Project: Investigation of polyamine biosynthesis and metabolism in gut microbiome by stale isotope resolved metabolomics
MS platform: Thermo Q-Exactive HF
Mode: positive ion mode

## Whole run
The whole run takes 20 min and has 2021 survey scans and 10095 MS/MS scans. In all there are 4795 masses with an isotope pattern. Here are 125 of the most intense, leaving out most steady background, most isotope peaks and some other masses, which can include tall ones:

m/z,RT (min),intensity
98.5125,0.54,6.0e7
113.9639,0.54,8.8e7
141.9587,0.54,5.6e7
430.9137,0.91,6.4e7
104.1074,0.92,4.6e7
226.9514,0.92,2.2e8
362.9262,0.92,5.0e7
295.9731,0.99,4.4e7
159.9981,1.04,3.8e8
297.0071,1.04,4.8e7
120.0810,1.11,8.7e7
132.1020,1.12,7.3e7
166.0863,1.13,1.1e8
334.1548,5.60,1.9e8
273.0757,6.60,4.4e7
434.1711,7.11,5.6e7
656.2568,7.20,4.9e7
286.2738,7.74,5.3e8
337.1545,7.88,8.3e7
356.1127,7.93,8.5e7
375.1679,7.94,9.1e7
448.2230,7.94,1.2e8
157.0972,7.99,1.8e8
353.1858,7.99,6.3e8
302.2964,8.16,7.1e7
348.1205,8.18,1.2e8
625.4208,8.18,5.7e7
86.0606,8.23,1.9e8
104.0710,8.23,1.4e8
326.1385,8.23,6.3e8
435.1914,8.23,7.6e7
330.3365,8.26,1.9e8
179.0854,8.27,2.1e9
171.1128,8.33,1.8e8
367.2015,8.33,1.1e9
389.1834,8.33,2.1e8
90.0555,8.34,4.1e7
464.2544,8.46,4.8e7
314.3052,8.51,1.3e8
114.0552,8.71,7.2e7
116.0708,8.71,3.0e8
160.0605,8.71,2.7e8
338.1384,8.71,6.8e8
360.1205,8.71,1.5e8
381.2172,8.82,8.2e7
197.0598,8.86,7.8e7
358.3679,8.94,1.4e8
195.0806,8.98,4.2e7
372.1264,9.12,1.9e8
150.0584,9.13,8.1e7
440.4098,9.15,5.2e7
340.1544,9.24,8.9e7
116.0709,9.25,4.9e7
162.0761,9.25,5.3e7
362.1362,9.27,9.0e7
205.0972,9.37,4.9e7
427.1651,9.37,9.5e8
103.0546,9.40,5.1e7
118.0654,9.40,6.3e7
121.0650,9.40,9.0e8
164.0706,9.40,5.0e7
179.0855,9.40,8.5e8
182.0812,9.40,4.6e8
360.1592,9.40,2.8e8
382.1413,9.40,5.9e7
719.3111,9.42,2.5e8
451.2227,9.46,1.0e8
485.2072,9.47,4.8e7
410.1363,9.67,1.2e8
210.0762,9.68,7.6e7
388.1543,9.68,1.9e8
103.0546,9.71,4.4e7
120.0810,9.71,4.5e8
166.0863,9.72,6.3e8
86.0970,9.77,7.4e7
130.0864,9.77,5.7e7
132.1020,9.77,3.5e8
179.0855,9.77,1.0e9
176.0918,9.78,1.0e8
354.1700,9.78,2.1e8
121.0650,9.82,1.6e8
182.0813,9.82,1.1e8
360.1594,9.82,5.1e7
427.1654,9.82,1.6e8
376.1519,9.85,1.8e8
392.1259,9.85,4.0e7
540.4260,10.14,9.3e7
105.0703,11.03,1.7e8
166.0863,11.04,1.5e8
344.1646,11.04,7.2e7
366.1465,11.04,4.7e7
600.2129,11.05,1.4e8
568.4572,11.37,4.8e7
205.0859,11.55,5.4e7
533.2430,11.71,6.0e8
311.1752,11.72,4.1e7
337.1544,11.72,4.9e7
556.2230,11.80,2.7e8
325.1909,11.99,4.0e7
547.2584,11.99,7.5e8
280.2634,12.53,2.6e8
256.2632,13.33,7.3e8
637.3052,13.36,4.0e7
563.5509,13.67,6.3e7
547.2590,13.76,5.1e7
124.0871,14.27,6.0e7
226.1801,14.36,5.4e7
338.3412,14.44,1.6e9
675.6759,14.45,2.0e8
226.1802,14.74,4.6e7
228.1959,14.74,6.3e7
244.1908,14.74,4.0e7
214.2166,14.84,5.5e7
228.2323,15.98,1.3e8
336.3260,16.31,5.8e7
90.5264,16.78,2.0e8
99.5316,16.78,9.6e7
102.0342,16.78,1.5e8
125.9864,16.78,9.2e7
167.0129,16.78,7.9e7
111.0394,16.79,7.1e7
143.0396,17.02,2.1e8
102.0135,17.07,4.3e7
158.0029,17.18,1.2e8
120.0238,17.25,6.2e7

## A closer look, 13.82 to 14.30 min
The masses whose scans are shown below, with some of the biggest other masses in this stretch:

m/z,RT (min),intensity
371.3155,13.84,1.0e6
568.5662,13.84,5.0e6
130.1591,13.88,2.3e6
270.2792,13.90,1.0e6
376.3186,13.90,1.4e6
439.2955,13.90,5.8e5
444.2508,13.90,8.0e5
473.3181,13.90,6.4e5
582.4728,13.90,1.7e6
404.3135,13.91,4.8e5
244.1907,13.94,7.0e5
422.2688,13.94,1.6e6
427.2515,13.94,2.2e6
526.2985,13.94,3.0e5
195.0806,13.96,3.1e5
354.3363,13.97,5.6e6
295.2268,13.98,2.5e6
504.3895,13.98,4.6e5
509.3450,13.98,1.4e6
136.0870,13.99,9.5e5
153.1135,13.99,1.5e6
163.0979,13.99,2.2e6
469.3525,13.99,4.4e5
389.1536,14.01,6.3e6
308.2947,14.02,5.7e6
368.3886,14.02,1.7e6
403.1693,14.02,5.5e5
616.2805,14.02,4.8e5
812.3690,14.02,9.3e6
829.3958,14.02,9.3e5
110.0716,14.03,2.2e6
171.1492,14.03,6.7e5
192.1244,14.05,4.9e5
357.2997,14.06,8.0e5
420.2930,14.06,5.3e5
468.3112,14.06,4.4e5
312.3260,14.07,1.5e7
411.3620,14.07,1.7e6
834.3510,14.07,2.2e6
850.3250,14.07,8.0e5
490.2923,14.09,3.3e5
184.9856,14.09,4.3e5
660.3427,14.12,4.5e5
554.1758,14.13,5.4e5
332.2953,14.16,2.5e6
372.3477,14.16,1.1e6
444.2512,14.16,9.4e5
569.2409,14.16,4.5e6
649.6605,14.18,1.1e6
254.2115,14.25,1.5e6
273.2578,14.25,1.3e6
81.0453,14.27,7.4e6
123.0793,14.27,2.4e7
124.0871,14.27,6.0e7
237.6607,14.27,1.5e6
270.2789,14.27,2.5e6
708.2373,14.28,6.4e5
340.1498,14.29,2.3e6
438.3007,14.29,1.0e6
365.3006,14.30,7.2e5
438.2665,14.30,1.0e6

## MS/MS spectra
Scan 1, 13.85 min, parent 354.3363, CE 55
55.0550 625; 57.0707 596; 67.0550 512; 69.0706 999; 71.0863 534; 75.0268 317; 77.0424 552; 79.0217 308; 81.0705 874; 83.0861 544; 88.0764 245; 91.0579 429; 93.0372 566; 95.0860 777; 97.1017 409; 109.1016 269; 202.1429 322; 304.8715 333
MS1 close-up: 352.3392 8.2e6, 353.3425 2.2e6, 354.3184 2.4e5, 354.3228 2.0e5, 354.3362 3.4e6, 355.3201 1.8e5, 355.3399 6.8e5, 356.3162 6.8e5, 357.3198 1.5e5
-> Composition C22H44NO2+; not identified further. (p = 0.94).
Assigned peaks: 55.0550 C4H7+; 57.0707 C4H9+; 67.0550 C5H7+; 69.0706 C5H9+; 71.0863 C5H11+; 81.0705 C6H9+; 83.0861 C6H11+; 95.0860 C7H11+; 97.1017 C7H13+; 109.1016 C8H13+

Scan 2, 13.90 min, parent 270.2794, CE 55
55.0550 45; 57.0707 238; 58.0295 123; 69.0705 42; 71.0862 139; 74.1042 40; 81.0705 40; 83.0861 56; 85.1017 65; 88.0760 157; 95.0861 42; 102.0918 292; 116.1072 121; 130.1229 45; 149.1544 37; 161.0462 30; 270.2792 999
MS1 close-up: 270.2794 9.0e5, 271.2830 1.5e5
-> Composition C17H36NO+; not identified further. (p = 1.00).
Assigned peaks: 55.0550 C4H7+; 57.0707 C4H9+; 58.0295 C2H4NO+; 69.0705 C5H9+; 71.0862 C5H11+ (loss of C12H25NO); 81.0705 C6H9+; 83.0861 C6H11+ (loss of C11H25NO); 85.1017 C6H13+ (loss of C11H23NO); 88.0760 C4H10NO+ (loss of C13H26); 95.0861 C7H11+; 102.0918 C5H12NO+ (loss of C12H24); 116.1072 C6H14NO+ (loss of C11H22); 130.1229 C7H16NO+ (loss of C10H20); 270.2792 C17H36NO+ (precursor)

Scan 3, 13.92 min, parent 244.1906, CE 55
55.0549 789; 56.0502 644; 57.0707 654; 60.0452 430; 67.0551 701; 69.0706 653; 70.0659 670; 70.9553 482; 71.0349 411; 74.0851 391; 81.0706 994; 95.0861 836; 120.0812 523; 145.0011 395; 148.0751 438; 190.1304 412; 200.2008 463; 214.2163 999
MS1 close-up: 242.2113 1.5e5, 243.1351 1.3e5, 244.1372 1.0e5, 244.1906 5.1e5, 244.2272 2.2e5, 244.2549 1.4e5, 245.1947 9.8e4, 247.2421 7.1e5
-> Ion formula probably C13H26NO3+. (p = 0.67).
Assigned peaks: 55.0549 C4H7+ (loss of C9H19NO3); 56.0502 C3H6N+ (loss of C10H20O3); 57.0707 C4H9+ (loss of C9H17NO3); 60.0452 C2H6NO+ (loss of C11H20O2); 67.0551 C5H7+ (loss of C8H19NO3); 69.0706 C5H9+ (loss of C8H17NO3); 70.0659 C4H8N+ (loss of C9H18O3); 81.0706 C6H9+ (loss of C7H17NO3); 95.0861 C7H11+ (loss of C6H15NO3); 120.0812 C8H10N+

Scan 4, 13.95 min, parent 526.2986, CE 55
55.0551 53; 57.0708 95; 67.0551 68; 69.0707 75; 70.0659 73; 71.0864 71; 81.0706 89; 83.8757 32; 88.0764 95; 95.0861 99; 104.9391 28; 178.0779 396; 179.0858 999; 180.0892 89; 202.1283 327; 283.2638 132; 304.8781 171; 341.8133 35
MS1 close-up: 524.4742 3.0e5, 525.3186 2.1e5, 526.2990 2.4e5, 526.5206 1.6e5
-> Best formula C29H37F2N5O2 as [M+H]+; not identified further.
Assigned peaks: 55.0551 C4H7+; 57.0708 C4H9+; 67.0551 C5H7+; 69.0707 C5H9+; 70.0659 C4H8N+; 71.0864 C5H11+; 81.0706 C6H9+; 88.0764 C4H10NO+; 95.0861 C7H11+; 178.0779 C9H9FN3+; 179.0858 C14H11+

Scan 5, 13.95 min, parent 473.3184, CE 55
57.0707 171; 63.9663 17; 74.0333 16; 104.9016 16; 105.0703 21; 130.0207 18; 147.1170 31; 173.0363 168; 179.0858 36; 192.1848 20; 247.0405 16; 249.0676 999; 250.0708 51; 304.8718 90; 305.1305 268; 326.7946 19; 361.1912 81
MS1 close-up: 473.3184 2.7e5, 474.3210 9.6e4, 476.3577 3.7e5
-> C29H46O3P+; most likely C29H45O3P as [M+H]+. No structure assigned.

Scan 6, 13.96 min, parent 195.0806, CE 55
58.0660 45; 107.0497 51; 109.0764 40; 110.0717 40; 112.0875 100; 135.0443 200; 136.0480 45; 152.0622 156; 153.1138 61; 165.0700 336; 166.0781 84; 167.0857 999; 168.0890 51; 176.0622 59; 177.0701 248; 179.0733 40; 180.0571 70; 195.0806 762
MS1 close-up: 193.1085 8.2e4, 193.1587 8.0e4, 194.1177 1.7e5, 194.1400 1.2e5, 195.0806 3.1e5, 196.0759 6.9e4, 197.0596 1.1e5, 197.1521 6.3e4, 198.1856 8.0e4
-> Composition C14H11O+; not identified further. (p = 1.00).
Assigned peaks: 107.0497 C7H7O+ (loss of C7H4); 152.0622 C12H8+•; 165.0700 C13H9+ (loss of CH2O); 167.0857 C13H11+ (loss of CO); 177.0701 C14H9+ (loss of H2O); 195.0806 C14H11O+ (precursor)

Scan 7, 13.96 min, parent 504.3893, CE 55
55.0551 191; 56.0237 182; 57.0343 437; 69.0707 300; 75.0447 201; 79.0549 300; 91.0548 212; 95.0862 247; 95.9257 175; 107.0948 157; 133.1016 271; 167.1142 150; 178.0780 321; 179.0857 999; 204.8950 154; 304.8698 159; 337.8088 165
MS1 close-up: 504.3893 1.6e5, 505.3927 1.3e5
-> Fragments with one fitting formula: 133.1016 C10H13+, 95.0862 C7H11+, 91.0548 C7H7+, 79.0549 C6H7+, 75.0447 C3H7O2+.

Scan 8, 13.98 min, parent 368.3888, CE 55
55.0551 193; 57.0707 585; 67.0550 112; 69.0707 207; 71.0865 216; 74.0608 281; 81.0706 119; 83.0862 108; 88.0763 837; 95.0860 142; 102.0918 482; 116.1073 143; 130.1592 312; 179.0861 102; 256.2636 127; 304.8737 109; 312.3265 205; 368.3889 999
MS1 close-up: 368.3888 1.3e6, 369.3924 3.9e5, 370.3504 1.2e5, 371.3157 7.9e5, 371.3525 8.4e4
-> [M+H]+ of C24H49NO; a weak lead is N-dodecyldodecanamide, CCCCCCCCCCCCNC(=O)CCCCCCCCCCC or something close to it. (p = 0.51).
Assigned peaks: 55.0551 C4H7+; 57.0707 C4H9+; 67.0550 C5H7+; 69.0707 C5H9+; 71.0865 C5H11+; 74.0608 C3H8NO+; 81.0706 C6H9+; 83.0862 C6H11+; 88.0763 C4H10NO+; 95.0860 C7H11+; 102.0918 C5H12NO+; 116.1073 C6H14NO+; 130.1592 C8H20N+; 368.3889 C24H50NO+ (precursor)

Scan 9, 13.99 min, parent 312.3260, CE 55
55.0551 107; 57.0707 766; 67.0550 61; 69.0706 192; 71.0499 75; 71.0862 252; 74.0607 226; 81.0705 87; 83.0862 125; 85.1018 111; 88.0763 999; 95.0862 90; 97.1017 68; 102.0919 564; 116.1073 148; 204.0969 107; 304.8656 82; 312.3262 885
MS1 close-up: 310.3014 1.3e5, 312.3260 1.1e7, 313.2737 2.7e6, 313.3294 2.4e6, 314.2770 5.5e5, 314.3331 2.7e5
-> [M+H]+ of C20H41NO; a weak lead is Icosanamide, CCCCCCCCCCCCCCCCCCCC(N)=O or something close to it. (p = 0.53). Likely class: Fatty Acyls.
Assigned peaks: 55.0551 C4H7+; 57.0707 C4H9+; 67.0550 C5H7+; 69.0706 C5H9+; 71.0499 C4H7O+; 71.0862 C5H11+; 74.0607 C3H8NO+; 81.0705 C6H9+; 83.0862 C6H11+; 85.1018 C6H13+; 88.0763 C4H10NO+; 95.0862 C7H11+; 97.1017 C7H13+; 102.0919 C5H12NO+; 116.1073 C6H14NO+ (loss of C14H28); 312.3262 C20H42NO+ (precursor)
Candidates for C20H41NO [M+H]+, with the chance of each: Icosanamide, CCCCCCCCCCCCCCCCCCCC(N)=O, p=0.35; not listed, p=0.65

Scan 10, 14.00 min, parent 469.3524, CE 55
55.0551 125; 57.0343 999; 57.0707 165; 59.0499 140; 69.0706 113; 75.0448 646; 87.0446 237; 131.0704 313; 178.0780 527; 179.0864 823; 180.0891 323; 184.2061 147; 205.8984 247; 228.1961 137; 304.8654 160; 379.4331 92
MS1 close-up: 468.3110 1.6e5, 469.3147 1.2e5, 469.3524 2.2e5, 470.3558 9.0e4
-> Fragments with one fitting formula: 131.0704 C6H11O3+, 87.0446 C4H7O2+, 75.0448 C3H7O2+, 69.0706 C5H9+, 59.0499 C3H7O+.

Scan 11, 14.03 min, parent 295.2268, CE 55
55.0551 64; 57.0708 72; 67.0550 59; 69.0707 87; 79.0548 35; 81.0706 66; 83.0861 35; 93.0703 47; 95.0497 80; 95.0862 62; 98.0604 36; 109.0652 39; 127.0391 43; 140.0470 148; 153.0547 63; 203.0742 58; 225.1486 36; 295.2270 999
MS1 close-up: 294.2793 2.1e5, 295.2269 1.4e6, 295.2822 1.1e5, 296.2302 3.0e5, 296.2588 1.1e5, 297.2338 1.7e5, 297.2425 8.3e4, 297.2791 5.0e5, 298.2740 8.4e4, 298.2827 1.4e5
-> Fragments with one fitting formula: 127.0391 C6H7O3+, 109.0652 C7H9O+, 95.0862 C7H11+, 95.0497 C6H7O+, 93.0703 C7H9+, 83.0861 C6H11+, 81.0706 C6H9+, 79.0548 C6H7+, 69.0707 C5H9+, 67.0550 C5H7+.

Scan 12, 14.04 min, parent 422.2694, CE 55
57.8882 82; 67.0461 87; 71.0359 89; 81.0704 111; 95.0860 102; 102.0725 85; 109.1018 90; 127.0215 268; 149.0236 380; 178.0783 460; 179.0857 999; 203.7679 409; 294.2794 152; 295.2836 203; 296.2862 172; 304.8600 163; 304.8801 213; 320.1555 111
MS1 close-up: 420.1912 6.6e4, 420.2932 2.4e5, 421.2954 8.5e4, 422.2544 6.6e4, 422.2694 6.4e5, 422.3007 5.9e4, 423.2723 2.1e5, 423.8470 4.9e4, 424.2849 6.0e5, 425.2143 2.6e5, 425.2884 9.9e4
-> Ion formula probably C27H36NO3+. This scan alone may not settle the call. (p = 0.69).
Assigned peaks: 81.0704 C6H9+; 95.0860 C7H11+; 109.1018 C8H13+; 149.0236 C8H5O3+; 178.0783 C14H10+•; 179.0857 C14H11+

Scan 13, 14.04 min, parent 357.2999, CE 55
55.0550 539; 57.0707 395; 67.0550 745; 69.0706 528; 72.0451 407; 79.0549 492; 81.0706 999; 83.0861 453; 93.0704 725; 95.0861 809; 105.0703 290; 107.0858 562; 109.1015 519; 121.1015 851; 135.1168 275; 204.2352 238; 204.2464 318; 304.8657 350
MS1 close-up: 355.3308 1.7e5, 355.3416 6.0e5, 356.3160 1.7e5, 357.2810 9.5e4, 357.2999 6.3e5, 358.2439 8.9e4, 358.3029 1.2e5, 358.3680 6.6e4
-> Probably MG 18:1, C21H40O4, as [M+H]+. (p = 0.84).
Assigned peaks: 55.0550 C4H7+; 57.0707 C4H9+; 67.0550 C5H7+; 69.0706 C5H9+; 79.0549 C6H7+; 81.0706 C6H9+; 83.0861 C6H11+; 93.0704 C7H9+; 95.0861 C7H11+; 105.0703 C8H9+; 107.0858 C8H11+; 109.1015 C8H13+; 121.1015 C9H13+; 135.1168 C10H15+

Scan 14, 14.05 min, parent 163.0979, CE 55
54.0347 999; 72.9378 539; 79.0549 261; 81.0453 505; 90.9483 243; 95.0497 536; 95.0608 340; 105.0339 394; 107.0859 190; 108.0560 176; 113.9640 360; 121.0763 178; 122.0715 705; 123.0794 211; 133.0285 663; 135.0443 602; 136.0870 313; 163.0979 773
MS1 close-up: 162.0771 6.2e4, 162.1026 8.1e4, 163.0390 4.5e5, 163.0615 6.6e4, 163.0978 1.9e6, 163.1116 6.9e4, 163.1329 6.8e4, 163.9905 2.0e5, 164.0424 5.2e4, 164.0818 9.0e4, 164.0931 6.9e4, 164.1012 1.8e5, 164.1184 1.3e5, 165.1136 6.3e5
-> Composition C8H11N4+; not identified further. (p = 0.99).
Assigned peaks: 54.0347 C3H4N+ (loss of C5H7N3); 79.0549 C6H7+ (loss of C2H4N4); 81.0453 C4H5N2+ (loss of C4H6N2); 95.0608 C5H7N2+ (loss of C3H4N2); 108.0560 C5H6N3+ (loss of C3H5N); 121.0763 C7H9N2+ (loss of CH2N2); 122.0715 C6H8N3+ (loss of C2H3N); 123.0794 C6H9N3+•; 136.0870 C7H10N3+ (loss of HCN); 163.0979 C8H11N4+ (precursor)

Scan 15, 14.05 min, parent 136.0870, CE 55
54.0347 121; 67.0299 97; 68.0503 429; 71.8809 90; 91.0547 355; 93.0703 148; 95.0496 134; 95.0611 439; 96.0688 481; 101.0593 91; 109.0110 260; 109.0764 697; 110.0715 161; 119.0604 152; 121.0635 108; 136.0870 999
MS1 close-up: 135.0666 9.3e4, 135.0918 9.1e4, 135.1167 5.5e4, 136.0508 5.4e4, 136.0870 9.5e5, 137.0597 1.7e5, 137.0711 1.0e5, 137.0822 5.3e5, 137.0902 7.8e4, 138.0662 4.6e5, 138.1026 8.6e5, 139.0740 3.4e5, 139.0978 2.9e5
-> Composition C7H10N3+; not identified further. (p = 1.00).
Assigned peaks: 54.0347 C3H4N+ (loss of C4H6N2); 67.0299 C3H3N2+ (loss of C4H7N); 68.0503 C4H6N+ (loss of C3H4N2); 95.0611 C5H7N2+ (loss of C2H3N); 109.0764 C6H9N2+ (loss of HCN); 110.0715 C5H8N3+ (loss of C2H2); 119.0604 C7H7N2+ (loss of NH3); 121.0635 C6H7N3+•; 136.0870 C7H10N3+ (precursor)

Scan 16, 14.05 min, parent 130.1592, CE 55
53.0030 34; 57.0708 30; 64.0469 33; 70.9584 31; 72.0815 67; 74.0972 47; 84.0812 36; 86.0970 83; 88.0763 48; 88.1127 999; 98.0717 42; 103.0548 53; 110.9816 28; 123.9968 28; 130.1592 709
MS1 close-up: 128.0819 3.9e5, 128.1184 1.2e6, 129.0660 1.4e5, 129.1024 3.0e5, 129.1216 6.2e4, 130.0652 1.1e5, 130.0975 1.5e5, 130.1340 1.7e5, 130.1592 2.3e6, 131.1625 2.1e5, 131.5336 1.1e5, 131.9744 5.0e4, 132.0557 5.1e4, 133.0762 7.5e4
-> Composition C8H20N+; not identified further. (p = 1.00).
Assigned peaks: 72.0815 C4H10N+ (loss of C4H10); 74.0972 C4H12N+ (loss of C4H8); 86.0970 C5H12N+ (loss of C3H8); 88.1127 C5H14N+ (loss of C3H6); 130.1592 C8H20N+ (precursor)

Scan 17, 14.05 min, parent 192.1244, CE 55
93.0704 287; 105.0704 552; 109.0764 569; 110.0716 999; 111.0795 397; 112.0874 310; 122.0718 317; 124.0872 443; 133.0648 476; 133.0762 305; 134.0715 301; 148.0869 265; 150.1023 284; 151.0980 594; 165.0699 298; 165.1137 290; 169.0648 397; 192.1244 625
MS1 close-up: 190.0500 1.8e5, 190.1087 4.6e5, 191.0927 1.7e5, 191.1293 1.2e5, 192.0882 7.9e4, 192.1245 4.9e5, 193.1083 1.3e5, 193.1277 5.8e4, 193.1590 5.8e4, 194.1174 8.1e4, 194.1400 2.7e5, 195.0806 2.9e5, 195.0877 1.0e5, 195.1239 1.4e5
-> Composition C9H14N5+; not identified further. (p = 0.99).
Assigned peaks: 109.0764 C6H9N2+ (loss of C3H5N3); 110.0716 C5H8N3+ (loss of C4H6N2); 112.0874 C5H10N3+ (loss of C4H4N2); 122.0718 C6H8N3+ (loss of C3H6N2); 124.0872 C6H10N3+ (loss of C3H4N2); 133.0648 C7H7N3+•; 133.0762 C8H9N2+ (loss of CH5N3); 134.0715 C7H8N3+ (loss of C2H6N2); 148.0869 C8H10N3+ (loss of CH4N2); 151.0980 C7H11N4+ (loss of C2H3N); 165.1137 C8H13N4+ (loss of HCN); 192.1244 C9H14N5+ (precursor)

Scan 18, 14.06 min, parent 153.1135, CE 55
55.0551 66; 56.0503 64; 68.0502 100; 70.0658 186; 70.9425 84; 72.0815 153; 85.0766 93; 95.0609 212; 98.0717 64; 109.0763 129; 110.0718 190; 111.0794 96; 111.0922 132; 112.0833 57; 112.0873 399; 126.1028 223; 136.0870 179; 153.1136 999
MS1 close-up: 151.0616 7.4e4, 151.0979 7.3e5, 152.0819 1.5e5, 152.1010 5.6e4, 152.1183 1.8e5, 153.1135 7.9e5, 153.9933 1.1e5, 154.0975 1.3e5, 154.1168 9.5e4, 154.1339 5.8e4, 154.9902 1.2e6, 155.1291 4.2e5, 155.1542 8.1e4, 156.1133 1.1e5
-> Composition C7H13N4+; not identified further. (p = 0.98).
Assigned peaks: 55.0551 C4H7+ (loss of C3H6N4); 56.0503 C3H6N+ (loss of C4H7N3); 68.0502 C4H6N+ (loss of C3H7N3); 70.0658 C4H8N+ (loss of C3H5N3); 72.0815 C4H10N+ (loss of C3H3N3); 85.0766 C4H9N2+ (loss of C3H4N2); 95.0609 C5H7N2+ (loss of C2H6N2); 98.0717 C4H8N3+ (loss of C3H5N); 109.0763 C6H9N2+ (loss of CH4N2); 110.0718 C5H8N3+ (loss of C2H5N); 111.0922 C6H11N2+ (loss of CH2N2); 112.0873 C5H10N3+ (loss of C2H3N); 126.1028 C6H12N3+ (loss of HCN); 136.0870 C7H10N3+ (loss of NH3); 153.1136 C7H13N4+ (precursor)

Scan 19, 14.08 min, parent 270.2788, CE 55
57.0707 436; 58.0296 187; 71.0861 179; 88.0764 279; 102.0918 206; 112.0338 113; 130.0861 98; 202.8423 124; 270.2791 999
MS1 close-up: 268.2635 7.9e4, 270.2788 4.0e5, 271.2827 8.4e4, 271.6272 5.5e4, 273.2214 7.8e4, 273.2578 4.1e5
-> C17H36NO+; most likely C17H35NO as [M+H]+. No structure assigned. (p = 0.94).
Assigned peaks: 57.0707 C4H9+; 58.0296 C2H4NO+; 71.0861 C5H11+ (loss of C12H25NO); 88.0764 C4H10NO+ (loss of C13H26); 102.0918 C5H12NO+ (loss of C12H24); 270.2791 C17H36NO+ (precursor)
Candidates for C17H35NO [M+H]+, with the chance of each: N-Methyl hexadecanamide, CCCCCCCCCCCCCCCC(=O)NC, p=0.19; not listed, p=0.81

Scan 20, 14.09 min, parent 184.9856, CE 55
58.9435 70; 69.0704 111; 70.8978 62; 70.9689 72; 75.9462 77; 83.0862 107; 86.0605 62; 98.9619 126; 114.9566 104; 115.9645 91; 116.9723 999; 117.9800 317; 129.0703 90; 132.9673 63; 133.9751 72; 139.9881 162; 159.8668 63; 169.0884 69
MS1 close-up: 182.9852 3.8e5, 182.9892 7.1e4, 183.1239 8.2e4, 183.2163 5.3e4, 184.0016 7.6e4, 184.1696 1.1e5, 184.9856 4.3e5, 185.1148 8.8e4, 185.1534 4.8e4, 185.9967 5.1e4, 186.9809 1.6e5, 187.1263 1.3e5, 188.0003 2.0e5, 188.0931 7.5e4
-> Likely inorganic or metal-containing ion. (p = 0.65)

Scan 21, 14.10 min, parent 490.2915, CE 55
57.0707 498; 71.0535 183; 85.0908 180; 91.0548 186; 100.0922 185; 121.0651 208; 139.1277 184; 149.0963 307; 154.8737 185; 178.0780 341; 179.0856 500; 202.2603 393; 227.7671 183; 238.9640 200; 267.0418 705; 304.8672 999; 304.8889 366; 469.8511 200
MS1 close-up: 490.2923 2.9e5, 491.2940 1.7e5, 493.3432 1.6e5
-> Ion formula probably C29H41NNaO4+. This ion alone may not settle the call. Some main peaks are unassigned, so the spectrum may be mixed.

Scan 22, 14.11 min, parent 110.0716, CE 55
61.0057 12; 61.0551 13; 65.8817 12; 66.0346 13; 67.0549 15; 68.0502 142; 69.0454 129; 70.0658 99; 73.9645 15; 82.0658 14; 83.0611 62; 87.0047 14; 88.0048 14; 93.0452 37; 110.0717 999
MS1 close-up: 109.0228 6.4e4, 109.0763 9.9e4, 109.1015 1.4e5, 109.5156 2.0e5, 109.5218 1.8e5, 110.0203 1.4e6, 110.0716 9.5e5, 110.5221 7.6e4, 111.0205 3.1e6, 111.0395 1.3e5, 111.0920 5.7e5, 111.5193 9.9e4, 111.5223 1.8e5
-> Composition C5H8N3+; not identified further. (p = 1.00).
Assigned peaks: 66.0346 C4H4N+ (loss of CH4N2); 68.0502 C4H6N+ (loss of CH2N2); 69.0454 C3H5N2+ (loss of C2H3N); 70.0658 C4H8N+ (loss of CN2); 83.0611 C4H7N2+ (loss of HCN); 93.0452 C5H5N2+ (loss of NH3); 110.0717 C5H8N3+ (precursor)

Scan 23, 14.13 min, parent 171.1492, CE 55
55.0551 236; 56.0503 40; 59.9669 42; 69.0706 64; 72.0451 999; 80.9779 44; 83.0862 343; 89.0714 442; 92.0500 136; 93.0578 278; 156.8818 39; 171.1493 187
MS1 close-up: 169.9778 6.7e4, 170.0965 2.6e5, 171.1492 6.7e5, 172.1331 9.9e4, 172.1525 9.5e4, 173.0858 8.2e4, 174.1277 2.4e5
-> C9H19N2O+; most likely C9H18N2O as [M+H]+. No structure assigned. (p = 0.88).
Assigned peaks: 55.0551 C4H7+ (loss of C5H12N2O); 56.0503 C3H6N+ (loss of C6H13NO); 69.0706 C5H9+ (loss of C4H10N2O); 72.0451 C3H6NO+ (loss of C6H13N); 83.0862 C6H11+ (loss of C3H8N2O); 89.0714 C3H9N2O+ (loss of C6H10); 92.0500 C6H6N+; 93.0578 C6H7N+•; 171.1493 C9H19N2O+ (precursor)
Candidates for C9H18N2O [M+H]+, with the chance of each: 3-Cyclohexyl-1,1-dimethylurea, CN(C)C(=O)NC1CCCCC1, p=0.18; not listed, p=0.82

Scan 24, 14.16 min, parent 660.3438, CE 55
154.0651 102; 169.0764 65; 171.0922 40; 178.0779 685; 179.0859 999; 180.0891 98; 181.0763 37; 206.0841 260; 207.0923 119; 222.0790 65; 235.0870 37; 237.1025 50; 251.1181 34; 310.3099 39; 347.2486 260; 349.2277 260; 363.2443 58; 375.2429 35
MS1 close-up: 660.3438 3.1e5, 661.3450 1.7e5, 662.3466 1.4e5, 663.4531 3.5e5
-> No confident match or formula.

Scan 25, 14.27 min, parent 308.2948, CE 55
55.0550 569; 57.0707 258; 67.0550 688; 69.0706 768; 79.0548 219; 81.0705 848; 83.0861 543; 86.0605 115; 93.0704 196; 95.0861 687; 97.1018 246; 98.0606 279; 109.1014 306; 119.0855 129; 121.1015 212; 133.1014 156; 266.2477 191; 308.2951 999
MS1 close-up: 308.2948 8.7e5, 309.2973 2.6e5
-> Tentatively the lipid FA 20:2 amide (C20H37NO, [M+H]+). (p = 0.55).
Assigned peaks: 55.0550 C4H7+; 57.0707 C4H9+; 67.0550 C5H7+; 69.0706 C5H9+; 79.0548 C6H7+; 81.0705 C6H9+; 83.0861 C6H11+; 86.0605 C4H8NO+; 93.0704 C7H9+; 95.0861 C7H11+; 97.1018 C7H13+; 98.0606 C5H8NO+; 109.1014 C8H13+ (loss of C12H25NO); 119.0855 C9H11+; 121.1015 C9H13+ (loss of C11H25NO); 133.1014 C10H13+; 308.2951 C20H38NO+ (precursor)

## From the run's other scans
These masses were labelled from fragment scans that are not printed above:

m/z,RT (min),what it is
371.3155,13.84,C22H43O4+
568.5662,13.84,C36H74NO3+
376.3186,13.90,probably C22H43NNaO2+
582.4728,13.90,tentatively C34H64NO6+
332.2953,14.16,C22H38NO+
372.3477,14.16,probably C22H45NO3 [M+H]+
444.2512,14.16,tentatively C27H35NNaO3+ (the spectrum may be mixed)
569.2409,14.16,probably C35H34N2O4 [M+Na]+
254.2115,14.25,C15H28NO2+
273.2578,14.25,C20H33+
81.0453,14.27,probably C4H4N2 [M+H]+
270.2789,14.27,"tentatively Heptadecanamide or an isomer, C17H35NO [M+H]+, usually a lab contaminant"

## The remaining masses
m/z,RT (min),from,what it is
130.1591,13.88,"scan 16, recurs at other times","C8H20N+ (perhaps background, or a peak's tail)"
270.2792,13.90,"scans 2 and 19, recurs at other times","probably C17H35NO [M+H]+ (perhaps background, or a peak's tail)"
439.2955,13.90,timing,probably [M+NH4]+ of the molecule that gives 422.2688 (tentatively C27H35NO3)
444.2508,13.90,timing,probably [M+Na]+ of the molecule that gives 422.2688 (tentatively C27H35NO3)
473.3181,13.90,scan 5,probably C29H45O3P [M+H]+
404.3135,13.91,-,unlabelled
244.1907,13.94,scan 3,tentatively C13H26NO3+
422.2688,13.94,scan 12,"tentatively C27H36NO3+, which with 444.2508 and 439.2955 fits [M+H]+ of C27H35NO3"
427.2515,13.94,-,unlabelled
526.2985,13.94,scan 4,probably C29H37F2N5O2 [M+H]+
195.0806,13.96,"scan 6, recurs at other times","C14H11O+ (perhaps background, or a peak's tail)"
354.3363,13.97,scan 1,C22H44NO2+
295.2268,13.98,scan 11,unlabelled
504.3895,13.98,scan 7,unlabelled
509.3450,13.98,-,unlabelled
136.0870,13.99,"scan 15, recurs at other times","C7H10N3+ (perhaps background, or a peak's tail)"
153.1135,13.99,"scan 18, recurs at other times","C7H13N4+ (perhaps background, or a peak's tail)"
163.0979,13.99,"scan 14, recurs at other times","C8H11N4+ (perhaps background, or a peak's tail)"
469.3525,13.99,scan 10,unlabelled
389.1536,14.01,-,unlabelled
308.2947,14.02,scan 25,"tentatively FA 20:2 amide, C20H37NO [M+H]+"
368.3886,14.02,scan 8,"tentatively N-dodecyldodecanamide or an isomer, C24H49NO [M+H]+, usually a lab contaminant"
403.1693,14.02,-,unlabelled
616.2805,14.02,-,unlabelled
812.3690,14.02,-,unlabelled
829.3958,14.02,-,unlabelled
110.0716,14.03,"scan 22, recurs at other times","C5H8N3+ (perhaps background, or a peak's tail)"
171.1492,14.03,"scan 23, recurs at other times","probably C9H18N2O [M+H]+ (perhaps background, or a peak's tail)"
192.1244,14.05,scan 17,C9H14N5+
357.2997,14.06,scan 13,"likely MG 18:1, C21H40O4 [M+H]+"
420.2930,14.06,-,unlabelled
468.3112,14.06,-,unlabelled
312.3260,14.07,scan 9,"tentatively Icosanamide or an isomer, C20H41NO [M+H]+"
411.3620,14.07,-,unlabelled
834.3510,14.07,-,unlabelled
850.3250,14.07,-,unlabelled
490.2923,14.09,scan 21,tentatively C29H41NNaO4+ (the spectrum may be mixed)
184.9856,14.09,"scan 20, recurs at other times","probably an inorganic or metal-containing ion (perhaps background, or a peak's tail)"
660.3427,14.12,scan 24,unlabelled
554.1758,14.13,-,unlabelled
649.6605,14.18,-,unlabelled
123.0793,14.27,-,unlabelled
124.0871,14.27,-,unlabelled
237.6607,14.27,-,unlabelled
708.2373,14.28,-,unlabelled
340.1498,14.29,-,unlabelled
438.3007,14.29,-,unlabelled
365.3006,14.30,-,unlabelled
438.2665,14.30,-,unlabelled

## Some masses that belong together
- At 13.94 min, 3 masses probably come from one molecule, C27H35NO3: 422.2688 [M+H]+, 444.2508 [M+Na]+ and 439.2955 [M+NH4]+.